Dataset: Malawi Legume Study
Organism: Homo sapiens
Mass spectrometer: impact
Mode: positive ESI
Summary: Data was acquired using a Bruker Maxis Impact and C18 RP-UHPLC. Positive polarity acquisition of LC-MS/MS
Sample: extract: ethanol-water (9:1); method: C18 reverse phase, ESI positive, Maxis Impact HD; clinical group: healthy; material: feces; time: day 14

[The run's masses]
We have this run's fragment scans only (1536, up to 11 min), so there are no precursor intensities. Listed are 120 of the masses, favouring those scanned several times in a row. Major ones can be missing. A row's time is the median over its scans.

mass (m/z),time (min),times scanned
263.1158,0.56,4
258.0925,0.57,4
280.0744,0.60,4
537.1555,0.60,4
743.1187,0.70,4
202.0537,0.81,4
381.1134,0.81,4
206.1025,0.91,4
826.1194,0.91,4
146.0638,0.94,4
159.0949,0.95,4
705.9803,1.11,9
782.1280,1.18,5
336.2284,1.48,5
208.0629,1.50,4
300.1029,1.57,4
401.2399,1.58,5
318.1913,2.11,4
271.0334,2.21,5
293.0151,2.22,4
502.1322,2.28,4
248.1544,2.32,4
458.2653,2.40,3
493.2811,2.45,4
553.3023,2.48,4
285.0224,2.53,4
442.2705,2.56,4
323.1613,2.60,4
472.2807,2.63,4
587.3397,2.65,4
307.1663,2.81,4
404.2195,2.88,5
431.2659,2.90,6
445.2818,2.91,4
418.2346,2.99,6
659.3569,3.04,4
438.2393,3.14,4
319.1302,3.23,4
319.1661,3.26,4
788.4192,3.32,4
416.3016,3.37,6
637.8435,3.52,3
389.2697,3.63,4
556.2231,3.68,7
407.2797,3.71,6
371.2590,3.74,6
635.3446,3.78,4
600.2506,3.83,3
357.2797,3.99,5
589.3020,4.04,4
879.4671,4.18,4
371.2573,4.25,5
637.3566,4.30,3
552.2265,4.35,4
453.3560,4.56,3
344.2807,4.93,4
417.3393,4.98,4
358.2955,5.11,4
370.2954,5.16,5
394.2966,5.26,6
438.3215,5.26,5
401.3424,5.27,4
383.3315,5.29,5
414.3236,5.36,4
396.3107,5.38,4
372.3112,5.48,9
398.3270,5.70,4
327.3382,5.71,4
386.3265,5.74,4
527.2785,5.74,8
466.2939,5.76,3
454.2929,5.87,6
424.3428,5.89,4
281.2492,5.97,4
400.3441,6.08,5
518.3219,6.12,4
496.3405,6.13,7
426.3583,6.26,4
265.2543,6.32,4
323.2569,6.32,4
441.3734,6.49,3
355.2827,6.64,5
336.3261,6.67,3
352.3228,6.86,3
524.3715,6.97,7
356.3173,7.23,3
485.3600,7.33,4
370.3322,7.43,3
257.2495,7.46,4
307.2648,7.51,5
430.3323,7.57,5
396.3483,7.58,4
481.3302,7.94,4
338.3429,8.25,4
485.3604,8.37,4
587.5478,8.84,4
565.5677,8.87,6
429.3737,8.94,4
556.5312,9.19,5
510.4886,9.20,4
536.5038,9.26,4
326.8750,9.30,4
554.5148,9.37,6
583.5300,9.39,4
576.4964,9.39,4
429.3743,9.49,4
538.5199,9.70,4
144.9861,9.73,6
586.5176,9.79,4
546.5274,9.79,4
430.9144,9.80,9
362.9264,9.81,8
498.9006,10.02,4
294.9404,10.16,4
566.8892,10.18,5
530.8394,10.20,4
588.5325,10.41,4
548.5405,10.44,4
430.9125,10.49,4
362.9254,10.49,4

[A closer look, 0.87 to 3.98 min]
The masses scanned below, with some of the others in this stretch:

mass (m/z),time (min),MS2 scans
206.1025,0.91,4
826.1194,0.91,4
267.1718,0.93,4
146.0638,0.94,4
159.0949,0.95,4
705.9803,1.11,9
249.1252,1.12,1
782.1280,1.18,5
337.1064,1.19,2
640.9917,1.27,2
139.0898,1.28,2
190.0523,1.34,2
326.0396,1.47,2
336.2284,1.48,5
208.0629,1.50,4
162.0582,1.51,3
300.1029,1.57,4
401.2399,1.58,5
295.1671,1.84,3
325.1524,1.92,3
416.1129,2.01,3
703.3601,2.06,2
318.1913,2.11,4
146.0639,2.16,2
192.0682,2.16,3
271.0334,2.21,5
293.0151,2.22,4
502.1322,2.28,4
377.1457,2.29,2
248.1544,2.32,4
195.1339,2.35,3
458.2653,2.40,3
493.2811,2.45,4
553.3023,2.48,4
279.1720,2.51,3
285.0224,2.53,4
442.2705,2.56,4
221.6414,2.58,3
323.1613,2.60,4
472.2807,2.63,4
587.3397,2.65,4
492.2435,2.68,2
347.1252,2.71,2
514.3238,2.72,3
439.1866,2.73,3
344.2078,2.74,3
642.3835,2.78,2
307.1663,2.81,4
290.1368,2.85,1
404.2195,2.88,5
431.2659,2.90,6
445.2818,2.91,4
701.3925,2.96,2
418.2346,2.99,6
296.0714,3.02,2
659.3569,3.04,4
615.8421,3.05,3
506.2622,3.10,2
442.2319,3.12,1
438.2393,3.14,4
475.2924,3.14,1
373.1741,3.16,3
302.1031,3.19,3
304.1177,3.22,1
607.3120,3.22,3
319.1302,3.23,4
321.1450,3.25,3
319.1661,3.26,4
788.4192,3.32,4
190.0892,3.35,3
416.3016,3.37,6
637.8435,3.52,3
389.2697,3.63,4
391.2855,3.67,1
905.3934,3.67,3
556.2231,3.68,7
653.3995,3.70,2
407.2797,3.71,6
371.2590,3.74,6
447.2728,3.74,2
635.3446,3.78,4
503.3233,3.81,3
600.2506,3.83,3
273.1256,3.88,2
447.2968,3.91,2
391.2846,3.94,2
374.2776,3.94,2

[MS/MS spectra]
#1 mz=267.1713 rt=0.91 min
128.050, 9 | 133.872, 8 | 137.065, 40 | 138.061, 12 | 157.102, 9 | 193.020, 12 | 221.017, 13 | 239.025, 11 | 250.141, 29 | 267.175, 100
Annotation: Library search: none. Formula: undetermined. By mass alone: 157.102 C12H13+.

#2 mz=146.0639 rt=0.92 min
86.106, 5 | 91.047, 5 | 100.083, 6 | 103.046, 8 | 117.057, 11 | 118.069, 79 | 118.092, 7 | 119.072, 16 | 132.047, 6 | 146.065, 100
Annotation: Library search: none. Formula: undetermined. Mass differences fit CO to 118.069.

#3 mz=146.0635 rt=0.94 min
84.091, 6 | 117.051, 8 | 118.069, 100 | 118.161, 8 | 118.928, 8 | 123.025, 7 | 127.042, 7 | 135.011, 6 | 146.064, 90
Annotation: Likely formula C6H11NOS ([M+H]+, ion C6H12NOS+).
Fragment ions:
- 146.064: C6H12NOS+ (precursor)
- 118.069: C5H12NS+ (loss of CO)
Ranked candidates for C6H11NOS [M+H]+:
- 1,4,4-trimethyl-5H-1,2-thiazol-3-one, CS1=NC(=O)C(C)(C)C1: 19%
- 3-(ethylamino)thiolan-2-one, CCNC1CCSC1=O: 5%
- something else: 76%

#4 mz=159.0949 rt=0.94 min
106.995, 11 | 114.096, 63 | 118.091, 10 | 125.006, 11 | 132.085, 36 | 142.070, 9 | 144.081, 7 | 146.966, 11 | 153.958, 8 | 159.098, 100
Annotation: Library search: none. Formula: undetermined. Mass differences fit HCN to 132.085.

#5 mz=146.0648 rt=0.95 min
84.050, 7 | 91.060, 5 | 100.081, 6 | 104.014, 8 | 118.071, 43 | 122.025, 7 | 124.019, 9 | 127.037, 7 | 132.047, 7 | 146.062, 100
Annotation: Ion formula probably C6H12NOS+. A better scan would help confirm this.

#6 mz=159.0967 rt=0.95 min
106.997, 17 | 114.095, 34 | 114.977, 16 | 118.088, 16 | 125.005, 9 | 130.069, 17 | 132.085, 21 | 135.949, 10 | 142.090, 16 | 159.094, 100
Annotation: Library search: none. Formula: undetermined. Mass differences fit HCN to 132.085.

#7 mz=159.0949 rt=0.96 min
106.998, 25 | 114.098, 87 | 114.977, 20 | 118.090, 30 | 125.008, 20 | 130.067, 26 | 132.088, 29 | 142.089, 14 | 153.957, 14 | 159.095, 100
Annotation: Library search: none. Formula: undetermined.

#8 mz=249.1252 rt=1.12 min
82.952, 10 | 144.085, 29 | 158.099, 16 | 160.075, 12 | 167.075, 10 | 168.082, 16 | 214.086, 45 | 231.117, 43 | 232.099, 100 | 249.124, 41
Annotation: Ion formula C13H17N2O3+; adduct and structure open. A better scan would help confirm this.

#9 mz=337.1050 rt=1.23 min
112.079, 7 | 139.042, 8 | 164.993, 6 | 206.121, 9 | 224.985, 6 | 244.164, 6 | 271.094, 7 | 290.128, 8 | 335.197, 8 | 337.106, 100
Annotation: Ion formula probably C18H18NaO5+. Another ion of the same compound would help confirm this.

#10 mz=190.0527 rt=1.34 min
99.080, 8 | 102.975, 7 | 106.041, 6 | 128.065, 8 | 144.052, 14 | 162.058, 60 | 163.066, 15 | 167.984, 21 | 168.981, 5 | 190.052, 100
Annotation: Likely formula C7H11NO3S ([M+H]+, ion C7H12NO3S+). A better scan would help confirm this.
Fragment ions:
- 190.052: C7H12NO3S+ (precursor)
- 162.058: C6H12NO2S+ (loss of CO)
- 99.080: C6H11O+ (loss of CHNO2S)
Ranked candidates for C7H11NO3S [M+H]+:
- CC(NC1CCSC1=O)C(=O)O: 9%
- CC1(C)SCC(C(=O)O)N1C=O: 8%
- 3-[formyl(methyl)amino]thiolane-3-carboxylic acid, CN(C=O)C1(C(=O)O)CCSC1: 4%
- 3-formyl-5,5-dimethyl-1,3-thiazolidine-4-carboxylic acid, CC1(C)SCN(C=O)C1C(=O)O: 3%
- 6,6-dimethyl-5-oxothiomorpholine-3-carboxylic acid, CC1(C)SCC(C(=O)O)NC1=O: 3%
- something else: 73%

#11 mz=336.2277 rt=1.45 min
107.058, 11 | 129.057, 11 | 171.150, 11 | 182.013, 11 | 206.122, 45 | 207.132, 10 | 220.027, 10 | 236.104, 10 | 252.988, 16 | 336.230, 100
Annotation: Ion formula C18H30N3O3+; adduct and structure open. A better scan would help confirm this.

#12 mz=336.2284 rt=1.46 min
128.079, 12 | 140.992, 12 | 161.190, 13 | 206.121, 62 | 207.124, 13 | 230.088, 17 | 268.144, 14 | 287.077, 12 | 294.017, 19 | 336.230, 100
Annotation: Ion formula C18H30N3O3+; adduct and structure open. A better scan would help confirm this. Some main peaks are unassigned, so the spectrum may be mixed.

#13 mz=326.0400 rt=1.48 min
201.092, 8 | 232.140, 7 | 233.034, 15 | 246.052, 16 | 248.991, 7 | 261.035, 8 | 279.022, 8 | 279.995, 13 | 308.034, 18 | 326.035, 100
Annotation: Ion formula probably C11H12N5O3S2+. A better scan would help confirm this.

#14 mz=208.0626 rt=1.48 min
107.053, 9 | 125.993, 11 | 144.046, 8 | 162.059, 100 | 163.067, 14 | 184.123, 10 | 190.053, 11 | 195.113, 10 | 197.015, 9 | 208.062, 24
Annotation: Likely formula C7H13NO4S ([M+H]+, ion C7H14NO4S+). Class: Carboxylic acids and derivatives. A better scan would help confirm this.
Fragment ions:
- 208.062: C7H14NO4S+ (precursor)
- 190.053: C7H12NO3S+ (loss of H2O)
- 162.059: C6H12NO2S+ (loss of CH2O2)
- 107.053: C4H11OS+ (loss of C3H3NO3)

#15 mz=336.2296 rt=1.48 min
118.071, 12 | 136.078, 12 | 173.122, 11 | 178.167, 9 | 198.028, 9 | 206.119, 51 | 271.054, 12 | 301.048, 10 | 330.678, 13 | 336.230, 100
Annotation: Ion formula C18H30N3O3+; adduct and structure open. A better scan would help confirm this.

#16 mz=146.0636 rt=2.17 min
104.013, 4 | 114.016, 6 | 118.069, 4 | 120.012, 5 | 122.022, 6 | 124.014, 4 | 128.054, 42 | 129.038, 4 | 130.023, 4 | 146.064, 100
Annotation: Likely formula C6H11NOS ([M+H]+, ion C6H12NOS+).
Fragment ions:
- 146.064: C6H12NOS+ (precursor)
- 129.038: C6H9OS+ (loss of NH3)
- 128.054: C6H10NS+ (loss of H2O)
- 118.069: C5H12NS+ (loss of CO)
Ranked candidates:
- 4-amino-3-methylsulfanylcyclopentane-1,2-diol, CSC1C(N)CC(O)C1O as [M+H-H2O]+: 7%
- CC1=NC(C)(C)CS1=O as [M+H]+ (in silico): 3%
- something else: 90%

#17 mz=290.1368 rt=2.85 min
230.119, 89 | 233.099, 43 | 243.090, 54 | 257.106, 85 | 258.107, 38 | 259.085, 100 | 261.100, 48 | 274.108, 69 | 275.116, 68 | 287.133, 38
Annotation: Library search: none. Formula candidates: C16H20NO4+, score 0.23.

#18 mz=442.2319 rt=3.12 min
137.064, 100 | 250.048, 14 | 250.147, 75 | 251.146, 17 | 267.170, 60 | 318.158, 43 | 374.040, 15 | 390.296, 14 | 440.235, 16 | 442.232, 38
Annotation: Ion formula probably C24H32N3O5+. A better scan would help confirm this.
Fragment ions:
- 442.232: C24H32N3O5+ (precursor)
- 267.170: C14H23N2O3+ (loss of C10H9NO2)
- 250.048: C10H8N3O5+ (loss of C14H24)

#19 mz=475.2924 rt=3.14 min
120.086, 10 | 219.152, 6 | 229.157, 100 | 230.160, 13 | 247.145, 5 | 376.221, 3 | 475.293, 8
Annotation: Ion formula C25H39N4O5+; adduct and structure open.
Fragment ions:
- 475.293: C25H39N4O5+ (precursor)
- 247.145: C14H19N2O2+

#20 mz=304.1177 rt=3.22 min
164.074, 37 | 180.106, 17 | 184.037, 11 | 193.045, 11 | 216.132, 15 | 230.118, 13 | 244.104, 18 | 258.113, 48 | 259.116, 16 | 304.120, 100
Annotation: Ion formula probably C16H18NO5+.

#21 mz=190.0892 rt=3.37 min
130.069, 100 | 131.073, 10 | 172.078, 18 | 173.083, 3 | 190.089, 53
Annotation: Ion formula probably C8H16NO2S+.
Fragment ions:
- 190.089: C8H16NO2S+ (precursor)
- 172.078: C8H14NOS+ (loss of H2O)
- 130.069: C6H12NS+ (loss of C2H4O2)

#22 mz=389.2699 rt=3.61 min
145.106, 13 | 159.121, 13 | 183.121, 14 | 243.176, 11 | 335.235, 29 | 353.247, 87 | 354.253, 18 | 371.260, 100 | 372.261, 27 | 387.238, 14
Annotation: Ion formula C24H37O4+; adduct and structure open. Class: Steroids and steroid derivatives. A better scan would help confirm this.
Fragment ions:
- 371.260: C24H35O3+ (loss of H2O)
- 353.247: C24H33O2+ (loss of 2 H2O)
- 335.235: C24H31O+ (loss of 3 H2O)
Ranked candidates:
- 3,12-Diketocholanic acid, CC(CCC(=O)O)C1CCC2C3CCC4CC(=O)CCC4(C)C3CC(=O)C12C as [M+H]+: 24%
- 7alpha-hydroxy-3-oxochol-4-en-24-oate, CC(CCC(=O)O)C1CCC2C3C(O)CC4=CC(=O)CCC4(C)C3CCC12C as [M+H]+: 3%
- 3beta,7alpha,12alpha-Trihydroxychol-5-en-24-oic Acid, CC(CCC(=O)O)C1CCC2C3C(O)C=C4CC(O)CCC4(C)C3CC(O)C12C as [M+H-H2O]+: 3%
- something else: 70%

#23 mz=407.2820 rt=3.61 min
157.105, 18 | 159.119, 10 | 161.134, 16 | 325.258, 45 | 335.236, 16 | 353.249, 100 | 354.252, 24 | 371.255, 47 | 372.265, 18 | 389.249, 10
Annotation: Likely formula C24H38O5 ([M+H]+, ion C24H39O5+).
Fragment ions:
- 371.255: C24H35O3+ (loss of 2 H2O)
- 353.249: C24H33O2+ (loss of 3 H2O)
- 335.236: C24H31O+

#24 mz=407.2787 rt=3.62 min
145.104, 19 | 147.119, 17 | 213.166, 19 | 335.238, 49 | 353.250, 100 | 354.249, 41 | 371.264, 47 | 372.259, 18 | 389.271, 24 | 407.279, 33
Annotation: Ion formula C24H39O5+; adduct and structure open.

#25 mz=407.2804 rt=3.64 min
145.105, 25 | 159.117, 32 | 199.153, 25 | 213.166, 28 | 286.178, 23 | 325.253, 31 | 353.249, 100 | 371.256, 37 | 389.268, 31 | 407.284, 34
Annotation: Ion formula C24H39O5+; adduct and structure open.

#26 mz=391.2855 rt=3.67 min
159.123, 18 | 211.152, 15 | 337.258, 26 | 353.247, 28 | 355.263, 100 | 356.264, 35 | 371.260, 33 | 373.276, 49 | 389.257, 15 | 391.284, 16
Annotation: Ion formula C24H39O4+; adduct and structure open.

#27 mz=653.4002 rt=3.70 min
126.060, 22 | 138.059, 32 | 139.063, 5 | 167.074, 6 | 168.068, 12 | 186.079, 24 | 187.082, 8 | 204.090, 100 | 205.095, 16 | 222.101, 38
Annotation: Likely formula C34H56N2O10 ([M+H]+, ion C34H57N2O10+).

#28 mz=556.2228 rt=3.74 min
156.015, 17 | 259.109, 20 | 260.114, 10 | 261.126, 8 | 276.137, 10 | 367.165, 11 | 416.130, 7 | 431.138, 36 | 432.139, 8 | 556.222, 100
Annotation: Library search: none. Formula: undetermined.

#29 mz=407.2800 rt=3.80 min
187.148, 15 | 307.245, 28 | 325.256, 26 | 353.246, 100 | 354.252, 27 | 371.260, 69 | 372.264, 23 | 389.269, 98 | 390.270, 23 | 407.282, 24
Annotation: Tentatively 3-alpha-7-beta-12-keto, CC(CCC(=O)O)C1CCC2C3C(O)CC4CC(O)CCC4(C)C3CC(=O)C12C (C24H38O5, [M+H]+).
Fragment ions:
- 407.282: C24H39O5+ (precursor)
- 389.269: C24H37O4+ (loss of H2O)
- 371.260: C24H35O3+ (loss of 2 H2O)
- 353.246: C24H33O2+ (loss of 3 H2O)
- 307.245: C23H31+
- 187.148: C14H19+
Ranked candidates for C24H38O5 [M+H]+:
- 3-alpha-7-beta-12-keto, CC(CCC(=O)O)C1CCC2C3C(O)CC4CC(O)CCC4(C)C3CC(=O)C12C: 54%
- 3alpha,12beta-Dihydroxy-11-oxo-5beta-cholan-24-oic Acid, CC(CCC(=O)O)C1CCC2C3CCC4CC(O)CCC4(C)C3C(=O)C(O)C12C: 5%
- CC(CCC(=O)O)C1CC(=O)C2C3CCC4CC(O)CCC4(C)C3CC(O)C12C: 4%
- something else: 37%

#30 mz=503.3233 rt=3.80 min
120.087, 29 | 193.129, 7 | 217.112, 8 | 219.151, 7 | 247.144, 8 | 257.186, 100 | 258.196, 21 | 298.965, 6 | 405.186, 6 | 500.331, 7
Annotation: Ion formula probably C27H43N4O5+.
Fragment ions:
- 258.196: C16H24N3+
- 257.186: C13H25N2O3+
- 247.144: C14H19N2O2+
- 219.151: C13H19N2O+
- 193.129: C6H17N4O3+

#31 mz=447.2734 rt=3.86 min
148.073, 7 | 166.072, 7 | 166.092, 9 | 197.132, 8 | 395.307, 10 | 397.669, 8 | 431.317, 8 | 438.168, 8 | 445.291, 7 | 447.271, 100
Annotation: Ion formula probably C26H39O6+. Another ion of the same compound would help confirm this.

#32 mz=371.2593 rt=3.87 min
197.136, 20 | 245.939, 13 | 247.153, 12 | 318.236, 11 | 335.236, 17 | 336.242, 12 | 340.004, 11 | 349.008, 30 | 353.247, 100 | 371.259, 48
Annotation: Elutes with scan 29, and together they fit one molecule, C24H38O5, as [M+H]+ there and [M+H-2H2O]+ here. The ion is then C24H35O3+.
Fragment ions:
- 371.259: C24H35O3+ (precursor)
- 353.247: C24H33O2+ (loss of H2O)
- 335.236: C24H31O+ (loss of 2 H2O)

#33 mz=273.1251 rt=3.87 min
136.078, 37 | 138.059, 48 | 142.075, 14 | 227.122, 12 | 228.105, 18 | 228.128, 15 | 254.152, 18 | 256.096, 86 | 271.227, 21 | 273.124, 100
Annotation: Ion formula probably C15H17N2O3+. A better scan would help confirm this.

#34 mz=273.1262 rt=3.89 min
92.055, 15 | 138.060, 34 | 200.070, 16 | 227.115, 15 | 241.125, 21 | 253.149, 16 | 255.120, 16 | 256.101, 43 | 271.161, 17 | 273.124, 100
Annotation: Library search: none. Formula: undetermined.

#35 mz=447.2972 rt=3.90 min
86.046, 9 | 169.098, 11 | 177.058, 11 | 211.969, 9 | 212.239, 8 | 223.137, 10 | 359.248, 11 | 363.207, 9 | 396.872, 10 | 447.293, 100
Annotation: Ion formula probably C21H44NaO8+. Another ion of the same compound would help confirm this.

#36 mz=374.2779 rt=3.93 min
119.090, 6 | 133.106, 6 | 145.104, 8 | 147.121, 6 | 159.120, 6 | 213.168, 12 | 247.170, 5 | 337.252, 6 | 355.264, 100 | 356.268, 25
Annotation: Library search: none. Formula candidates: C22H36N3O2+, score 0.24.

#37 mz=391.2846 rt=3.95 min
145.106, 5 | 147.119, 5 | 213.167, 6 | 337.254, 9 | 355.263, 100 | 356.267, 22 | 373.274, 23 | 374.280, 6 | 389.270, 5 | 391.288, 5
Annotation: Ion formula C24H39O4+; adduct and structure open. A better scan would help confirm this.
Fragment ions:
- 391.288: C24H39O4+ (precursor)
- 373.274: C24H37O3+ (loss of H2O)
- 355.263: C24H35O2+ (loss of 2 H2O)
- 337.254: C24H33O+ (loss of 3 H2O)

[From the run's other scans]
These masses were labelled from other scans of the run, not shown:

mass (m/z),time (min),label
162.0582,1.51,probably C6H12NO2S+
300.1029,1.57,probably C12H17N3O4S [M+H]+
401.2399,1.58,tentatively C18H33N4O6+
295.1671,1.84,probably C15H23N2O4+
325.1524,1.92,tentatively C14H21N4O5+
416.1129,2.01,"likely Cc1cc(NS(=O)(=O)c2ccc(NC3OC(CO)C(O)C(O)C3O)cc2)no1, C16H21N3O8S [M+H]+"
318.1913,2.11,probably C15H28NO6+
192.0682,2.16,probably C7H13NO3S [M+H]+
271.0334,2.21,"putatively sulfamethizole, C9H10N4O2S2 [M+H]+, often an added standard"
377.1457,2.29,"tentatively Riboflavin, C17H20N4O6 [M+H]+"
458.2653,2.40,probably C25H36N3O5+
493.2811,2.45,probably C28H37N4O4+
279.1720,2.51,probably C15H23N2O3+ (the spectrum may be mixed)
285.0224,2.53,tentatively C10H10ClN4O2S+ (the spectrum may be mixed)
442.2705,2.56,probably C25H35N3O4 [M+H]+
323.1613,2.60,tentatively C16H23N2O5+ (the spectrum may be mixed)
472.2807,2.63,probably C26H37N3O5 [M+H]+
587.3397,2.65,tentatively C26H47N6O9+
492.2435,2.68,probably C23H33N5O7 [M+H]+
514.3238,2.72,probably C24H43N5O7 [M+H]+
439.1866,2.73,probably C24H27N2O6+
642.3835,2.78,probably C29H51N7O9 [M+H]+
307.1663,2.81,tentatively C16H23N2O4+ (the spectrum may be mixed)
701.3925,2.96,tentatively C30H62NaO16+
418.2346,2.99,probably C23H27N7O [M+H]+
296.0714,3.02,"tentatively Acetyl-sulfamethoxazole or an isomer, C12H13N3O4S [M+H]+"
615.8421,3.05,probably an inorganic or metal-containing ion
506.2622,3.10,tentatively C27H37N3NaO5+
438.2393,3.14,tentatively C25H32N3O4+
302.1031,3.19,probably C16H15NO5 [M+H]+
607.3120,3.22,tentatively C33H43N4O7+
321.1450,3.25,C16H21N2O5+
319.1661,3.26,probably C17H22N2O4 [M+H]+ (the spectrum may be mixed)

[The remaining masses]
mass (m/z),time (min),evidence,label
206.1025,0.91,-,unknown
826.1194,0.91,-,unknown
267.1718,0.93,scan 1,unknown
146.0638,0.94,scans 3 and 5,probably C6H11NOS [M+H]+
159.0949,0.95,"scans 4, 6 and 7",unknown
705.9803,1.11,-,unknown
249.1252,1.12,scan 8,probably C13H17N2O3+
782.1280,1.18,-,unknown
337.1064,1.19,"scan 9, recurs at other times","tentatively C18H18NaO5+ (perhaps background, or a peak's tail)"
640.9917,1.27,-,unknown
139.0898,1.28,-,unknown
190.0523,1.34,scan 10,probably C7H11NO3S [M+H]+
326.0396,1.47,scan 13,tentatively C11H12N5O3S2+
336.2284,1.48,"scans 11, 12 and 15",probably C18H30N3O3+
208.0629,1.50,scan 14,probably C7H13NO4S [M+H]+
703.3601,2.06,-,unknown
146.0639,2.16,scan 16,probably C6H11NOS [M+H]+
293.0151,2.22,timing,"probably [M+Na]+ of the molecule that gives 271.0334 (putatively sulfamethizole), often an added standard"
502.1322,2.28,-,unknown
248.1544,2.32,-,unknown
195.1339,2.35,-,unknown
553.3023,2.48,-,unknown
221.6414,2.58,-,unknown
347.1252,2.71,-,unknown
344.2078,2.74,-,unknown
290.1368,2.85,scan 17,unknown
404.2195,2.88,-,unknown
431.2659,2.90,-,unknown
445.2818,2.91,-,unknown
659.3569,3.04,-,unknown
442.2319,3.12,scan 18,tentatively C24H32N3O5+
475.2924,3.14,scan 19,C25H39N4O5+
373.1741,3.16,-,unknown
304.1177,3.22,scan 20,tentatively C16H18NO5+
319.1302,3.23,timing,probably [M+NH4]+ of the molecule that gives 302.1031 (C16H15NO5)
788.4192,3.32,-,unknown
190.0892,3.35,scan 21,tentatively C8H16NO2S+
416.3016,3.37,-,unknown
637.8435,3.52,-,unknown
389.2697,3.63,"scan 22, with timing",probably [M+H-H2O]+ of the molecule that gives 407.2797 (tentatively 3-alpha-7-beta-12-keto)
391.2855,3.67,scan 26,probably C24H39O4+
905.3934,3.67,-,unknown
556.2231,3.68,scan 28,unknown
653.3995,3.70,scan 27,probably C34H56N2O10 [M+H]+
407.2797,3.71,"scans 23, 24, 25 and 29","tentatively 3-alpha-7-beta-12-keto, C24H38O5 [M+H]+"
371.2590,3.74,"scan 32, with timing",probably [M+H-2H2O]+ of the molecule that gives 407.2797 (tentatively 3-alpha-7-beta-12-keto)
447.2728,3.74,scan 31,tentatively C26H39O6+
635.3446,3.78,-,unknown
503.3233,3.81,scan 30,tentatively C27H43N4O5+
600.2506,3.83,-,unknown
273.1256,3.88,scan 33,tentatively C15H17N2O3+
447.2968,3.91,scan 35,tentatively C21H44NaO8+
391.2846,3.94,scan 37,probably C24H39O4+
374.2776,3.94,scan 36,unknown

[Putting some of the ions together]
- At 2.21 min, 2 masses probably come from one molecule, putatively sulfamethizole (C9H10N4O2S2), often an added standard: 271.0334 [M+H]+ and 293.0151 [M+Na]+.
- At 3.19 min, 2 masses probably come from one molecule, C16H15NO5: 302.1031 [M+H]+ and 319.1302 [M+NH4]+.
- At 3.71 min, 3 masses probably come from one molecule, tentatively 3-alpha-7-beta-12-keto (C24H38O5): 407.2797 [M+H]+, 389.2697 [M+H-H2O]+ and 371.2590 [M+H-2H2O]+.